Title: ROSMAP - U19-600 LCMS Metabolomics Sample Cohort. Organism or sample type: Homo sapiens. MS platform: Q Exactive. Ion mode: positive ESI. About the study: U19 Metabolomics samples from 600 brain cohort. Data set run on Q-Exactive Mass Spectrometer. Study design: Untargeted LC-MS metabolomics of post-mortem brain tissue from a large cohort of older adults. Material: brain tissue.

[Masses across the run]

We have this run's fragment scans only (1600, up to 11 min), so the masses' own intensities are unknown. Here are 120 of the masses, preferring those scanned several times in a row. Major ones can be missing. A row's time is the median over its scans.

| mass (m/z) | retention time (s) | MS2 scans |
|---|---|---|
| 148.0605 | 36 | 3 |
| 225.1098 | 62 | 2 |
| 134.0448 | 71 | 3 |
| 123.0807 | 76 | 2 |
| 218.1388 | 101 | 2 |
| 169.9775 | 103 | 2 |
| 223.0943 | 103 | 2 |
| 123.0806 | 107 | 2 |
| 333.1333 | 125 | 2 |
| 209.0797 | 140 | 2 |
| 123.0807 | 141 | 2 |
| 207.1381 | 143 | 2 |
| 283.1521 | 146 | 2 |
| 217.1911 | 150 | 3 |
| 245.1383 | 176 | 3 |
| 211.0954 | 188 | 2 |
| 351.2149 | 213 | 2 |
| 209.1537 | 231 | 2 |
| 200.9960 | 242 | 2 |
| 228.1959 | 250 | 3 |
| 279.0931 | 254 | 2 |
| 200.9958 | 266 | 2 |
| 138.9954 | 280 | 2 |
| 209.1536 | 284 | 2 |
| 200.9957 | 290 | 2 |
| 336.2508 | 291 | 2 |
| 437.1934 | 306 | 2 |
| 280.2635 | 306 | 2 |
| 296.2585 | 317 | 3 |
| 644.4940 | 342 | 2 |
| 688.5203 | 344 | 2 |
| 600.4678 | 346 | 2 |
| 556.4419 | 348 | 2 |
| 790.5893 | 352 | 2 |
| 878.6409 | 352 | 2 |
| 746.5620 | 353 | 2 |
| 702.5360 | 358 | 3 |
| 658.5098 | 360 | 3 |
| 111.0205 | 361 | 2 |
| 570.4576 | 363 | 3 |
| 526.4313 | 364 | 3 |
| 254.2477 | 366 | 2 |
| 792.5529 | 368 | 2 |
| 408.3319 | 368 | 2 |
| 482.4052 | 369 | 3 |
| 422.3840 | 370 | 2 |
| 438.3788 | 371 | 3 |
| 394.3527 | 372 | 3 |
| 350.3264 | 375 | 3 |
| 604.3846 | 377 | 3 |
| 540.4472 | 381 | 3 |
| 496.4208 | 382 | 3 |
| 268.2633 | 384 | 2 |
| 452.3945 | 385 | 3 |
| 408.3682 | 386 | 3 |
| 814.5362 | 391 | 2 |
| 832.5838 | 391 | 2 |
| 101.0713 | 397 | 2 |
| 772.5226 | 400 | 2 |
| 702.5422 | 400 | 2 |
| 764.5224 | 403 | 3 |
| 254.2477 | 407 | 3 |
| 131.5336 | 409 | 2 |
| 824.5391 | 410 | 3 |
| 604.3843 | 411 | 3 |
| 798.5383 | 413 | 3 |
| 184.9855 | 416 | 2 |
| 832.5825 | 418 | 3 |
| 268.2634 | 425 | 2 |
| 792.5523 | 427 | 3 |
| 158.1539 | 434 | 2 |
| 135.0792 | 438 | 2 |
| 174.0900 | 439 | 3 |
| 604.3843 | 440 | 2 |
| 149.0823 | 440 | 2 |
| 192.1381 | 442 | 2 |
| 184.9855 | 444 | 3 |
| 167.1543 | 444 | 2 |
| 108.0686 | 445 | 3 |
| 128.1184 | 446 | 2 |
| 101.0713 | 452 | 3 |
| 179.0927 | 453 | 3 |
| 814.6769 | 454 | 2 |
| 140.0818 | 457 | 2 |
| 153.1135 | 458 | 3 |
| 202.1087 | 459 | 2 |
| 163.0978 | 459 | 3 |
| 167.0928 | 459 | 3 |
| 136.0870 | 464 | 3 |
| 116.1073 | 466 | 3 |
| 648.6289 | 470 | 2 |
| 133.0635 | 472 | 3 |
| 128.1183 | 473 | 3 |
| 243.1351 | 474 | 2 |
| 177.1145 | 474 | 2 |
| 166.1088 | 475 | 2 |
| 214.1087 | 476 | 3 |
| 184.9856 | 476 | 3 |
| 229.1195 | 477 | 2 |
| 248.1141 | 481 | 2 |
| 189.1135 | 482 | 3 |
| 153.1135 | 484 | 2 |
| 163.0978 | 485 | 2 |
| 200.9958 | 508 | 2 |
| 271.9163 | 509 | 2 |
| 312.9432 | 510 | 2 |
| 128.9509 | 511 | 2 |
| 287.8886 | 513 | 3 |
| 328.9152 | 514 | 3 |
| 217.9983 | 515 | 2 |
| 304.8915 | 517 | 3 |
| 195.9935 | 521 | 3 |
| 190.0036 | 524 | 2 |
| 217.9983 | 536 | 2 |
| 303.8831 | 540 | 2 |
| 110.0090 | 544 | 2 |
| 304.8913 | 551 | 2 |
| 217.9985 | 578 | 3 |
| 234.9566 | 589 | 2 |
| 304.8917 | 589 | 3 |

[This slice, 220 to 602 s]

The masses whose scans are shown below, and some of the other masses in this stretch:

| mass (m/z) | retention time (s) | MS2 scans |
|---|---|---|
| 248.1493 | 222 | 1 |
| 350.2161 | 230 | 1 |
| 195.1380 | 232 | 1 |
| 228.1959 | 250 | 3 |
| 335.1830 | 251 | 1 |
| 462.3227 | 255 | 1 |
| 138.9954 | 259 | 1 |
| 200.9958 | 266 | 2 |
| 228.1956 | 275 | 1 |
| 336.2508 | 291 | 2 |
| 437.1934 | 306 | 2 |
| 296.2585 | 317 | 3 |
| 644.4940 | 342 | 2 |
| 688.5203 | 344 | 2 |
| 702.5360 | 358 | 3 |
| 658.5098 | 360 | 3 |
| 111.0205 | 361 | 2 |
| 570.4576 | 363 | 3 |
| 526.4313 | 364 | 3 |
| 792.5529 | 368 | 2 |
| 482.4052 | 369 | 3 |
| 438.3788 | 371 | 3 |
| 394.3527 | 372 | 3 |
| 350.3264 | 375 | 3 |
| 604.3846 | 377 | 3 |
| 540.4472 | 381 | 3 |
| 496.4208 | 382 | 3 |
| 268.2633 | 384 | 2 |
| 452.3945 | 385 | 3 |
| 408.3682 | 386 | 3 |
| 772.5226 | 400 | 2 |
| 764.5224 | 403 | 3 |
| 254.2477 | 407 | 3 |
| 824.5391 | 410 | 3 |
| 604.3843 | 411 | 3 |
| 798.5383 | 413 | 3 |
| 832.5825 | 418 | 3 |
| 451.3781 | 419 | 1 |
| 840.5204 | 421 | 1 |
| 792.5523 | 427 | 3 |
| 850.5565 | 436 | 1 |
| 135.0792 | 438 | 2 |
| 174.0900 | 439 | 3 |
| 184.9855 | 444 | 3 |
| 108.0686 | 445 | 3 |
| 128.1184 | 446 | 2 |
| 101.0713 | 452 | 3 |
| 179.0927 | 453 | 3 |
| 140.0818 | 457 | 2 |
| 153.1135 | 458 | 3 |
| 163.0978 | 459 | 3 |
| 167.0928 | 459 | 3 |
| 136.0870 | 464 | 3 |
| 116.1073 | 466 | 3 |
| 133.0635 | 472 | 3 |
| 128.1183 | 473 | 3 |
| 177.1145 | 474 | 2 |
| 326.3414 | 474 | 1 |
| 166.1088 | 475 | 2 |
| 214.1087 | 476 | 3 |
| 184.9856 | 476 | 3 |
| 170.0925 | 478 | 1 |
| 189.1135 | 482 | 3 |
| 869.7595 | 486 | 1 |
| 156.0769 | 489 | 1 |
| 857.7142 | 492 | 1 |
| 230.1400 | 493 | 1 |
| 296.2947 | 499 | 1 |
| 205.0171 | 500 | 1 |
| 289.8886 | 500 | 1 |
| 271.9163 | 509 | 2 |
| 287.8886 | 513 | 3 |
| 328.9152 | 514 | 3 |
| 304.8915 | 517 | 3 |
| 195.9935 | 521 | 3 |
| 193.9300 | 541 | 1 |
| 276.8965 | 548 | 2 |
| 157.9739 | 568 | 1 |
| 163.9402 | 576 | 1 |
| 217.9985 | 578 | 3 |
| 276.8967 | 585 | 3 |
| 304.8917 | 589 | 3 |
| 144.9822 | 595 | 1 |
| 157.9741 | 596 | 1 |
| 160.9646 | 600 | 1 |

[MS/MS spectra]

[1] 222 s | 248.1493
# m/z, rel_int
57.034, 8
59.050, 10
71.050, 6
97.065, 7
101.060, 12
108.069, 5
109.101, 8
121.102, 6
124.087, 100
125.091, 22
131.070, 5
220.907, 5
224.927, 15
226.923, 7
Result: By mass alone: 124.087 C6H10N3+, 109.101 C8H13+, 101.060 C5H9O2+, 97.065 C6H9O+, 71.050 C4H7O+. No formula scored well. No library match.

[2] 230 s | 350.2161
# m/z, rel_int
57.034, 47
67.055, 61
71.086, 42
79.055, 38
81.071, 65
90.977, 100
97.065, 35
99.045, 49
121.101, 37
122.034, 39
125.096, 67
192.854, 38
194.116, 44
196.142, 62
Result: Tentative composition C20H32NO2S+. This scan alone may not settle the call.
Annotated peaks: 125.096 C8H13O+; 121.101 C9H13+; 99.045 C5H7O2+; 97.065 C6H9O+; 81.071 C6H9+; 79.055 C6H7+; 71.086 C5H11+; 67.055 C5H7+; 57.034 C3H5O+

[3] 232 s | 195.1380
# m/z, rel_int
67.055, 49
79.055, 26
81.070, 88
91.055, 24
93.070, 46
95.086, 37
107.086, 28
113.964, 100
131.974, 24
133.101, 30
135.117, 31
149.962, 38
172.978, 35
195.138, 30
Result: Ion formula C12H19O2+; adduct and structure open.
Annotated peaks: 195.138 precursor; 135.117 C10H15+ (loss of C2H4O2); 133.101 C10H13+ (loss of C2H6O2); 107.086 C8H11+ (loss of C4H8O2); 95.086 C7H11+; 93.070 C7H9+; 91.055 C7H7+; 81.070 C6H9+; 79.055 C6H7+; 67.055 C5H7+

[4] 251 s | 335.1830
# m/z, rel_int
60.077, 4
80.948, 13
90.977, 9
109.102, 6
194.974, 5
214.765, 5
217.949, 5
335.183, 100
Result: Ion formula C17H28NaO5+; adduct and structure open. Another ion of the same compound would help confirm this.

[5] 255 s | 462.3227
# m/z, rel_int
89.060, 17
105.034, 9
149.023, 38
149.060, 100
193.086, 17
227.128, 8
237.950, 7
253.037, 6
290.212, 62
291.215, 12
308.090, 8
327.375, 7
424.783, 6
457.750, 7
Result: By mass alone: 149.023 C8H5O3+, 89.060 C4H9O2+. Often a marker: 149.023 (phthalate), 89.060 (polyethylene glycol unit); isomers are possible. Tentative formulas, best first: C27H44NO5+, score 0.31. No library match.

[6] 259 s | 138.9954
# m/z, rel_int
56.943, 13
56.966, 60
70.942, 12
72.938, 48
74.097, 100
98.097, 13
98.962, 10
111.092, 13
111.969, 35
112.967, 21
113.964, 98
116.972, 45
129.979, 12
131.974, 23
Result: Reads as inorganic or metal-containing ion.

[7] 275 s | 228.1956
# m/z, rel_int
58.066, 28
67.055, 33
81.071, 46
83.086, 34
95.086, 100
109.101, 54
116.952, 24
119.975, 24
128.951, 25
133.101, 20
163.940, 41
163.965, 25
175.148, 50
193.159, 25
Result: Mass differences fit H2O + NH3 to 193.159. Tentative formulas, best first: C13H26NO2+, score 0.57. If right, neutral C13H25NO2, [M+H]+. If C13H26NO2+: assigned ions: 193.159 C13H21O+, 175.148 C13H19+, 133.101 C10H13+, 109.101 C8H13+, 95.086 C7H11+, 83.086 C6H11+, 81.071 C6H9+, 67.055 C5H7+, 58.066 C3H8N+. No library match.

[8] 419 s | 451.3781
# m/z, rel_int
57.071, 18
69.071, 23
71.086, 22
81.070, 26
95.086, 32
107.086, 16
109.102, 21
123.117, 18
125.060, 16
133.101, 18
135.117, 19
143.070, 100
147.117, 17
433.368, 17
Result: Mass differences fit H2O to 433.368. By mass alone: 147.117 C11H15+, 143.070 C7H11O3+, 135.117 C10H15+, 133.101 C10H13+, 125.060 C7H9O2+, 123.117 C9H15+, 109.102 C8H13+, 107.086 C8H11+, 95.086 C7H11+, 81.070 C6H9+, 71.086 C5H11+, 69.071 C5H9+. No formula scored well. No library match.

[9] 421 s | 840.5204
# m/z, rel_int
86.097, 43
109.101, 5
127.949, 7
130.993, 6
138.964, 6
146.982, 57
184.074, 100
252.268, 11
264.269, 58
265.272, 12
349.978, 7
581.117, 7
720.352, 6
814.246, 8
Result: By mass alone: 109.101 C8H13+, 86.097 C5H12N+. No formula scored well. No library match.

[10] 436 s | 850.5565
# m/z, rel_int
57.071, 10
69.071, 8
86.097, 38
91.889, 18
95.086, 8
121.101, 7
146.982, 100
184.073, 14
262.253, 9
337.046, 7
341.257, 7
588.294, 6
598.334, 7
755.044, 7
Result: By mass alone: 121.101 C9H13+, 95.086 C7H11+, 86.097 C5H12N+, 69.071 C5H9+. No formula scored well. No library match.

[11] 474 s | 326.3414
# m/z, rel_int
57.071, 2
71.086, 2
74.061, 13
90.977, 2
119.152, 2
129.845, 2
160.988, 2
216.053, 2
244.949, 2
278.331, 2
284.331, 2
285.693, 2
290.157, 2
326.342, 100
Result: Ion formula C21H44NO+; adduct and structure open. This scan alone may not settle the call.
Annotated peaks: 326.342 precursor; 284.331 C19H42N+ (loss of C2H2O); 74.061 C3H8NO+; 71.086 C5H11+; 57.071 C4H9+

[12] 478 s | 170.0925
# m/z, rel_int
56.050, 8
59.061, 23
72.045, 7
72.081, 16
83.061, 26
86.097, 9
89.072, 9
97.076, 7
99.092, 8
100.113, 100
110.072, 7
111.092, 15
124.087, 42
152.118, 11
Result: C7H12N3O2+; most likely C7H11N3O2 as [M+H]+. No structure assigned.
Chance of each structure: 0.06 1-Methyl-L-histidine, Cn1cnc(CC(N)C(=O)O)c1 as [M+H]+; 0.06 3-methylhistidine, C[n+]1c[nH]cc1CC(N)C(=O)O as [M+H]+; 0.04 2-(1H-imidazol-5-ylmethylamino)propanoic acid, CC(NCc1cnc[nH]1)C(=O)O as [M+H]+; 0.84 other
Annotated peaks: 124.087 C6H10N3+ (loss of CH2O2); 111.092 C6H11N2+ (loss of CHNO2); 110.072 C5H8N3+ (loss of C2H4O2); 99.092 C5H11N2+ (loss of C2HNO2); 97.076 C5H9N2+ (loss of C2H3NO2); 89.072 C3H9N2O+ (loss of C4H3NO); 86.097 C5H12N+ (loss of C2N2O2); 83.061 C4H7N2+ (loss of C3H5NO2); 72.081 C4H10N+ (loss of C3H2N2O2); 72.045 C3H6NO+ (loss of C4H6N2O); 59.061 C2H7N2+; 56.050 C3H6N+

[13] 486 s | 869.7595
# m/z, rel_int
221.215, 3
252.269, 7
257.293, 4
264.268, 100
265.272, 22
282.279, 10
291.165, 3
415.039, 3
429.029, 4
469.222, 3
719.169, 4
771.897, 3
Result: A weak lead: HexCer 45:2;O2, C51H97NO8, [M+NH4]+.
Annotated peaks: 264.268 C18H34N+; 252.269 C17H34N+

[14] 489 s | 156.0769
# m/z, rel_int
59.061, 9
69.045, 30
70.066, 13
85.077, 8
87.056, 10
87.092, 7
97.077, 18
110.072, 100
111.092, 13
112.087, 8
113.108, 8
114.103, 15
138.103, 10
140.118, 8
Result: [M+H]+ of C6H9N3O2; best candidate, uncertain: histidine, NC(Cc1c[nH]cn1)C(=O)O.
Chance of each structure for C6H9N3O2 [M+H]+: 0.63 histidine, NC(Cc1c[nH]cn1)C(=O)O; 0.37 other
Annotated peaks: 112.087 C5H10N3+ (loss of CO2); 110.072 C5H8N3+ (loss of CH2O2); 97.077 C5H9N2+ (loss of CHNO2); 87.056 C3H7N2O+ (loss of C3H3NO); 85.077 C4H9N2+ (loss of C2HNO2); 70.066 C4H8N+ (loss of C2H2N2O2); 69.045 C3H5N2+ (loss of C3H5NO2); 59.061 C2H7N2+ (loss of C4H3NO2)

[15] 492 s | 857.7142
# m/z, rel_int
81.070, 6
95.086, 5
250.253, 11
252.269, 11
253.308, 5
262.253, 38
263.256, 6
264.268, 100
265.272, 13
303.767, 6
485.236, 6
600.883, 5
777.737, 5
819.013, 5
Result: By mass alone: 95.086 C7H11+, 81.070 C6H9+. No formula scored well. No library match.

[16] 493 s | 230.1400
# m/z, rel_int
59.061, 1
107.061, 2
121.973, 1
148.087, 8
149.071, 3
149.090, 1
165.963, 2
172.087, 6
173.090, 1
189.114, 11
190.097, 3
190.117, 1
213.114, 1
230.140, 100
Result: Tentative composition C12H16N5+.
Annotated peaks: 230.140 precursor; 213.114 C12H13N4+ (loss of NH3); 189.114 C10H13N4+ (loss of C2H3N); 172.087 C10H10N3+ (loss of C2H6N2); 149.071 C6H7N5+•; 148.087 C8H10N3+ (loss of C4H6N2); 107.061 C6H7N2+; 59.061 C2H7N2+

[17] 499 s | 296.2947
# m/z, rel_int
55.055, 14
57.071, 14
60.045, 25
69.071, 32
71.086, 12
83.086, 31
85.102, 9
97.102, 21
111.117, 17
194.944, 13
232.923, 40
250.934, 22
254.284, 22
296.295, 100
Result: Ion formula C19H38NO+; adduct and structure open.
Annotated peaks: 296.295 precursor; 254.284 C17H36N+ (loss of C2H2O); 111.117 C8H15+; 97.102 C7H13+; 85.102 C6H13+; 83.086 C6H11+; 71.086 C5H11+; 69.071 C5H9+; 60.045 C2H6NO+; 57.071 C4H9+; 55.055 C4H7+

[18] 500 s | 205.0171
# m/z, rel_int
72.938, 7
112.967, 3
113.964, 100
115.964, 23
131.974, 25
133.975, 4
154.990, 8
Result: Reads as inorganic or metal-containing ion.

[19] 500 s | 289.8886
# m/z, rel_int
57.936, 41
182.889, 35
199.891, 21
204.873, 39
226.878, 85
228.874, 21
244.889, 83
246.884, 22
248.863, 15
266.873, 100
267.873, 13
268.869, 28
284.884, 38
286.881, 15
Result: Reads as inorganic or metal-containing ion.

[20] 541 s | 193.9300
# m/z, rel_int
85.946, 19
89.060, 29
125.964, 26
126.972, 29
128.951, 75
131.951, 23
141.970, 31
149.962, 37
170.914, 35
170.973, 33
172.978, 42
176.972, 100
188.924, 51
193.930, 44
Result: Reads as inorganic or metal-containing ion.

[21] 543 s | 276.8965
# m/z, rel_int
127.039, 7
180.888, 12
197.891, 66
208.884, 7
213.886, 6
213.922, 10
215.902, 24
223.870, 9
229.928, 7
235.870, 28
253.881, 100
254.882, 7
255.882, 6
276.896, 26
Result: Reads as inorganic or metal-containing ion.

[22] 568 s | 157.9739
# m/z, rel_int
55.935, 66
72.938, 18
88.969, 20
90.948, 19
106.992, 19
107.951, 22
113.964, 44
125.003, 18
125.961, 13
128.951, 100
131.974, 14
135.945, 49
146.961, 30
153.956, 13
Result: Reads as inorganic or metal-containing ion.

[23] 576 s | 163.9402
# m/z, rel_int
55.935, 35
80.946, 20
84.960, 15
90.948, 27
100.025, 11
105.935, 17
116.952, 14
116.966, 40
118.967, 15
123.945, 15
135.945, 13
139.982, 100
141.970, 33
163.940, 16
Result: Reads as inorganic or metal-containing ion.

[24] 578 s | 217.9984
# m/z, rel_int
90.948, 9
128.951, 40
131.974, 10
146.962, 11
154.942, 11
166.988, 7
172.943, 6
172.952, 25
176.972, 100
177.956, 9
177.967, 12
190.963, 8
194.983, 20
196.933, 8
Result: Reads as inorganic or metal-containing ion.

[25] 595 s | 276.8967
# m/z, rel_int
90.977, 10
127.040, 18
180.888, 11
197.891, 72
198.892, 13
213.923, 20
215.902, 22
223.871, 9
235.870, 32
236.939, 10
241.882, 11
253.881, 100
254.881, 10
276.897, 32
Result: Reads as inorganic or metal-containing ion.

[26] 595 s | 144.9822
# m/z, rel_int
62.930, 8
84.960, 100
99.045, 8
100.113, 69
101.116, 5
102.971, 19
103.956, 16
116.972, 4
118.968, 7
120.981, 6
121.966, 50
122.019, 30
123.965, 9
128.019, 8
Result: Reads as inorganic or metal-containing ion.

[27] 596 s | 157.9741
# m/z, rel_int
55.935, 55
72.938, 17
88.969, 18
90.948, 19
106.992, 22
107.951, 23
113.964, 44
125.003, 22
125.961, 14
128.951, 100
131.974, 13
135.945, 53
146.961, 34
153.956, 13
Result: Reads as inorganic or metal-containing ion.

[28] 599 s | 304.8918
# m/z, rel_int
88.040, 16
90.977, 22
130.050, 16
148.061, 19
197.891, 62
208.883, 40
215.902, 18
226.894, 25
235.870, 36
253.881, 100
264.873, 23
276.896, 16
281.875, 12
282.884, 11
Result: Reads as inorganic or metal-containing ion.

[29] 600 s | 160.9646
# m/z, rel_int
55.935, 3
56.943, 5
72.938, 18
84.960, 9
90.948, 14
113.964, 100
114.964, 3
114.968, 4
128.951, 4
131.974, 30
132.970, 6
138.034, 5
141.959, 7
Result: Reads as inorganic or metal-containing ion.

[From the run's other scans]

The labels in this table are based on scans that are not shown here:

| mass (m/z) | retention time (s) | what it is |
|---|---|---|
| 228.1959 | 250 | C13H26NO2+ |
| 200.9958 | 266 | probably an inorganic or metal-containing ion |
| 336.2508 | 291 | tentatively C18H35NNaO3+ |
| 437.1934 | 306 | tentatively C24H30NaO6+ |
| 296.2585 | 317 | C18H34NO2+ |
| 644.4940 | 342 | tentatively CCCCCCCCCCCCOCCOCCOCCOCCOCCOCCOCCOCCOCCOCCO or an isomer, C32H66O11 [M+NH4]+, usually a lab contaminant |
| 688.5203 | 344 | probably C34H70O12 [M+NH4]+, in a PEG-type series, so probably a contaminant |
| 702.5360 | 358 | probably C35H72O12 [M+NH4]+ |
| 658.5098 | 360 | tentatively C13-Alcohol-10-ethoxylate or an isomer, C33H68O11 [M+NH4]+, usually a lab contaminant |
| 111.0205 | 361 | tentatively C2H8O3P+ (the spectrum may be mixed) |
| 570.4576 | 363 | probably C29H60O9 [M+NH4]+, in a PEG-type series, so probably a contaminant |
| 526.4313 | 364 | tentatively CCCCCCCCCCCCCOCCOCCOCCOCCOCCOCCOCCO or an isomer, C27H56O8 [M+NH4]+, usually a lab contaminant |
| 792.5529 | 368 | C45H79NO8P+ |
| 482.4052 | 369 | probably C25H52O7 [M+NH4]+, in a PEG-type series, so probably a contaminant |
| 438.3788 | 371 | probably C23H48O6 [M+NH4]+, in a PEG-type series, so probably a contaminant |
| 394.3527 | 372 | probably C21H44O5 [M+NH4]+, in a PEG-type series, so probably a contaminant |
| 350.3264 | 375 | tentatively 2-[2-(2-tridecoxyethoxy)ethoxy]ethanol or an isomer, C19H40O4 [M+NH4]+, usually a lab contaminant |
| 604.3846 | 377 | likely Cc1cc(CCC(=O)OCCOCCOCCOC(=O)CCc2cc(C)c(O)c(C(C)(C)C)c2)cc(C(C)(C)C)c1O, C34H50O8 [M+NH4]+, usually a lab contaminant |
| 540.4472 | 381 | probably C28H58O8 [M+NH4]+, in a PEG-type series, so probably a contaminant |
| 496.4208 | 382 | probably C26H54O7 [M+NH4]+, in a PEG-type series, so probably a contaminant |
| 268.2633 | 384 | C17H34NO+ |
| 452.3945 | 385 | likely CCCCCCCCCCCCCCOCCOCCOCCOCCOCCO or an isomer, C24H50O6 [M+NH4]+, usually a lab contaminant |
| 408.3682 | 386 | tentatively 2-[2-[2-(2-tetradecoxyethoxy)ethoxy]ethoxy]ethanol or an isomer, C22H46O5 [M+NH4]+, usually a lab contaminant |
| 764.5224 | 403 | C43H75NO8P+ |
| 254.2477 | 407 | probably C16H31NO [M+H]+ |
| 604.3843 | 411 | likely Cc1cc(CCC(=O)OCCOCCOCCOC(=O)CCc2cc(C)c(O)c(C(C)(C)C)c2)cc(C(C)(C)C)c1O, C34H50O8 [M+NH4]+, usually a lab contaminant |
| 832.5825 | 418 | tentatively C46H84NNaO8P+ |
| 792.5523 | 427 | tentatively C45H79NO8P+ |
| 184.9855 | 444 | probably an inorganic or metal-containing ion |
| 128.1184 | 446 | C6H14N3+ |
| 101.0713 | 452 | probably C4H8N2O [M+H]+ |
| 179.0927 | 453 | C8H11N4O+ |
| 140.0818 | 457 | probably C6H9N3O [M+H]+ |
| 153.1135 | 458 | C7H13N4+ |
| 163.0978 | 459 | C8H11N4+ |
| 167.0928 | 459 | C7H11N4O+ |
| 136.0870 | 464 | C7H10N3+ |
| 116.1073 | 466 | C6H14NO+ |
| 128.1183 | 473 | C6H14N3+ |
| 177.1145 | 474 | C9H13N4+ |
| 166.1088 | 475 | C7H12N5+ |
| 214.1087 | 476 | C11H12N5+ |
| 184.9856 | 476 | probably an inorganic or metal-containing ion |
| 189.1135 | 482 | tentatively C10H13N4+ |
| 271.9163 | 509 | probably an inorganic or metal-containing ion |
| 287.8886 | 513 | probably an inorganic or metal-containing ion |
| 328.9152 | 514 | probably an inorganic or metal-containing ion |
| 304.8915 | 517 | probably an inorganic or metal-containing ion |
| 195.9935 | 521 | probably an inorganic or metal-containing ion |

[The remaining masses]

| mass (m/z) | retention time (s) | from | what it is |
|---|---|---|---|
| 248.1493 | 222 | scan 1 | unassigned |
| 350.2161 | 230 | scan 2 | tentatively C20H32NO2S+ |
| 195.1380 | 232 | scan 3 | C12H19O2+ |
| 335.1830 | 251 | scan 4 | probably C17H28NaO5+ |
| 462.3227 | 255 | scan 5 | unassigned |
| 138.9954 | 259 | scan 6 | probably an inorganic or metal-containing ion |
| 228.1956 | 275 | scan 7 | unassigned |
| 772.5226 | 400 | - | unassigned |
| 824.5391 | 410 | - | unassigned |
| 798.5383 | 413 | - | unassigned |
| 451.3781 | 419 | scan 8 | unassigned |
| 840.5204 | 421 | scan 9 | unassigned |
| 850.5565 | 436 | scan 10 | unassigned |
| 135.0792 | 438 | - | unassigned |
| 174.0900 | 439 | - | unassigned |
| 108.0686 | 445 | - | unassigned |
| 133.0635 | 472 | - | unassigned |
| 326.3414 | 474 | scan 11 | probably C21H44NO+ |
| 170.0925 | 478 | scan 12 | probably C7H11N3O2 [M+H]+ |
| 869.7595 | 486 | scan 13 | tentatively HexCer 45:2;O2, C51H97NO8 [M+NH4]+ |
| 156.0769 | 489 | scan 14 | tentatively histidine, C6H9N3O2 [M+H]+ |
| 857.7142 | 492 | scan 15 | unassigned |
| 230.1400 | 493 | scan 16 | tentatively C12H16N5+ |
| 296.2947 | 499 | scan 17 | C19H38NO+ |
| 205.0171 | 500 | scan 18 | probably an inorganic or metal-containing ion |
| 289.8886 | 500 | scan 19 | probably an inorganic or metal-containing ion |
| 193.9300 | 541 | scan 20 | probably an inorganic or metal-containing ion |
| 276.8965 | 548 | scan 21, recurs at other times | probably an inorganic or metal-containing ion (perhaps background, or a peak's tail) |
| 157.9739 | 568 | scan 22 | probably an inorganic or metal-containing ion |
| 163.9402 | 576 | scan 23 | probably an inorganic or metal-containing ion |
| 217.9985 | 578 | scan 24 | probably an inorganic or metal-containing ion |
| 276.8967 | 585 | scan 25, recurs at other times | probably an inorganic or metal-containing ion (perhaps background, or a peak's tail) |
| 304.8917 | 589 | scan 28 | probably an inorganic or metal-containing ion |
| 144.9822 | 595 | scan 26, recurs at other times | probably an inorganic or metal-containing ion (perhaps background, or a peak's tail) |
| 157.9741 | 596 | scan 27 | probably an inorganic or metal-containing ion |
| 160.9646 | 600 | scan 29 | probably an inorganic or metal-containing ion |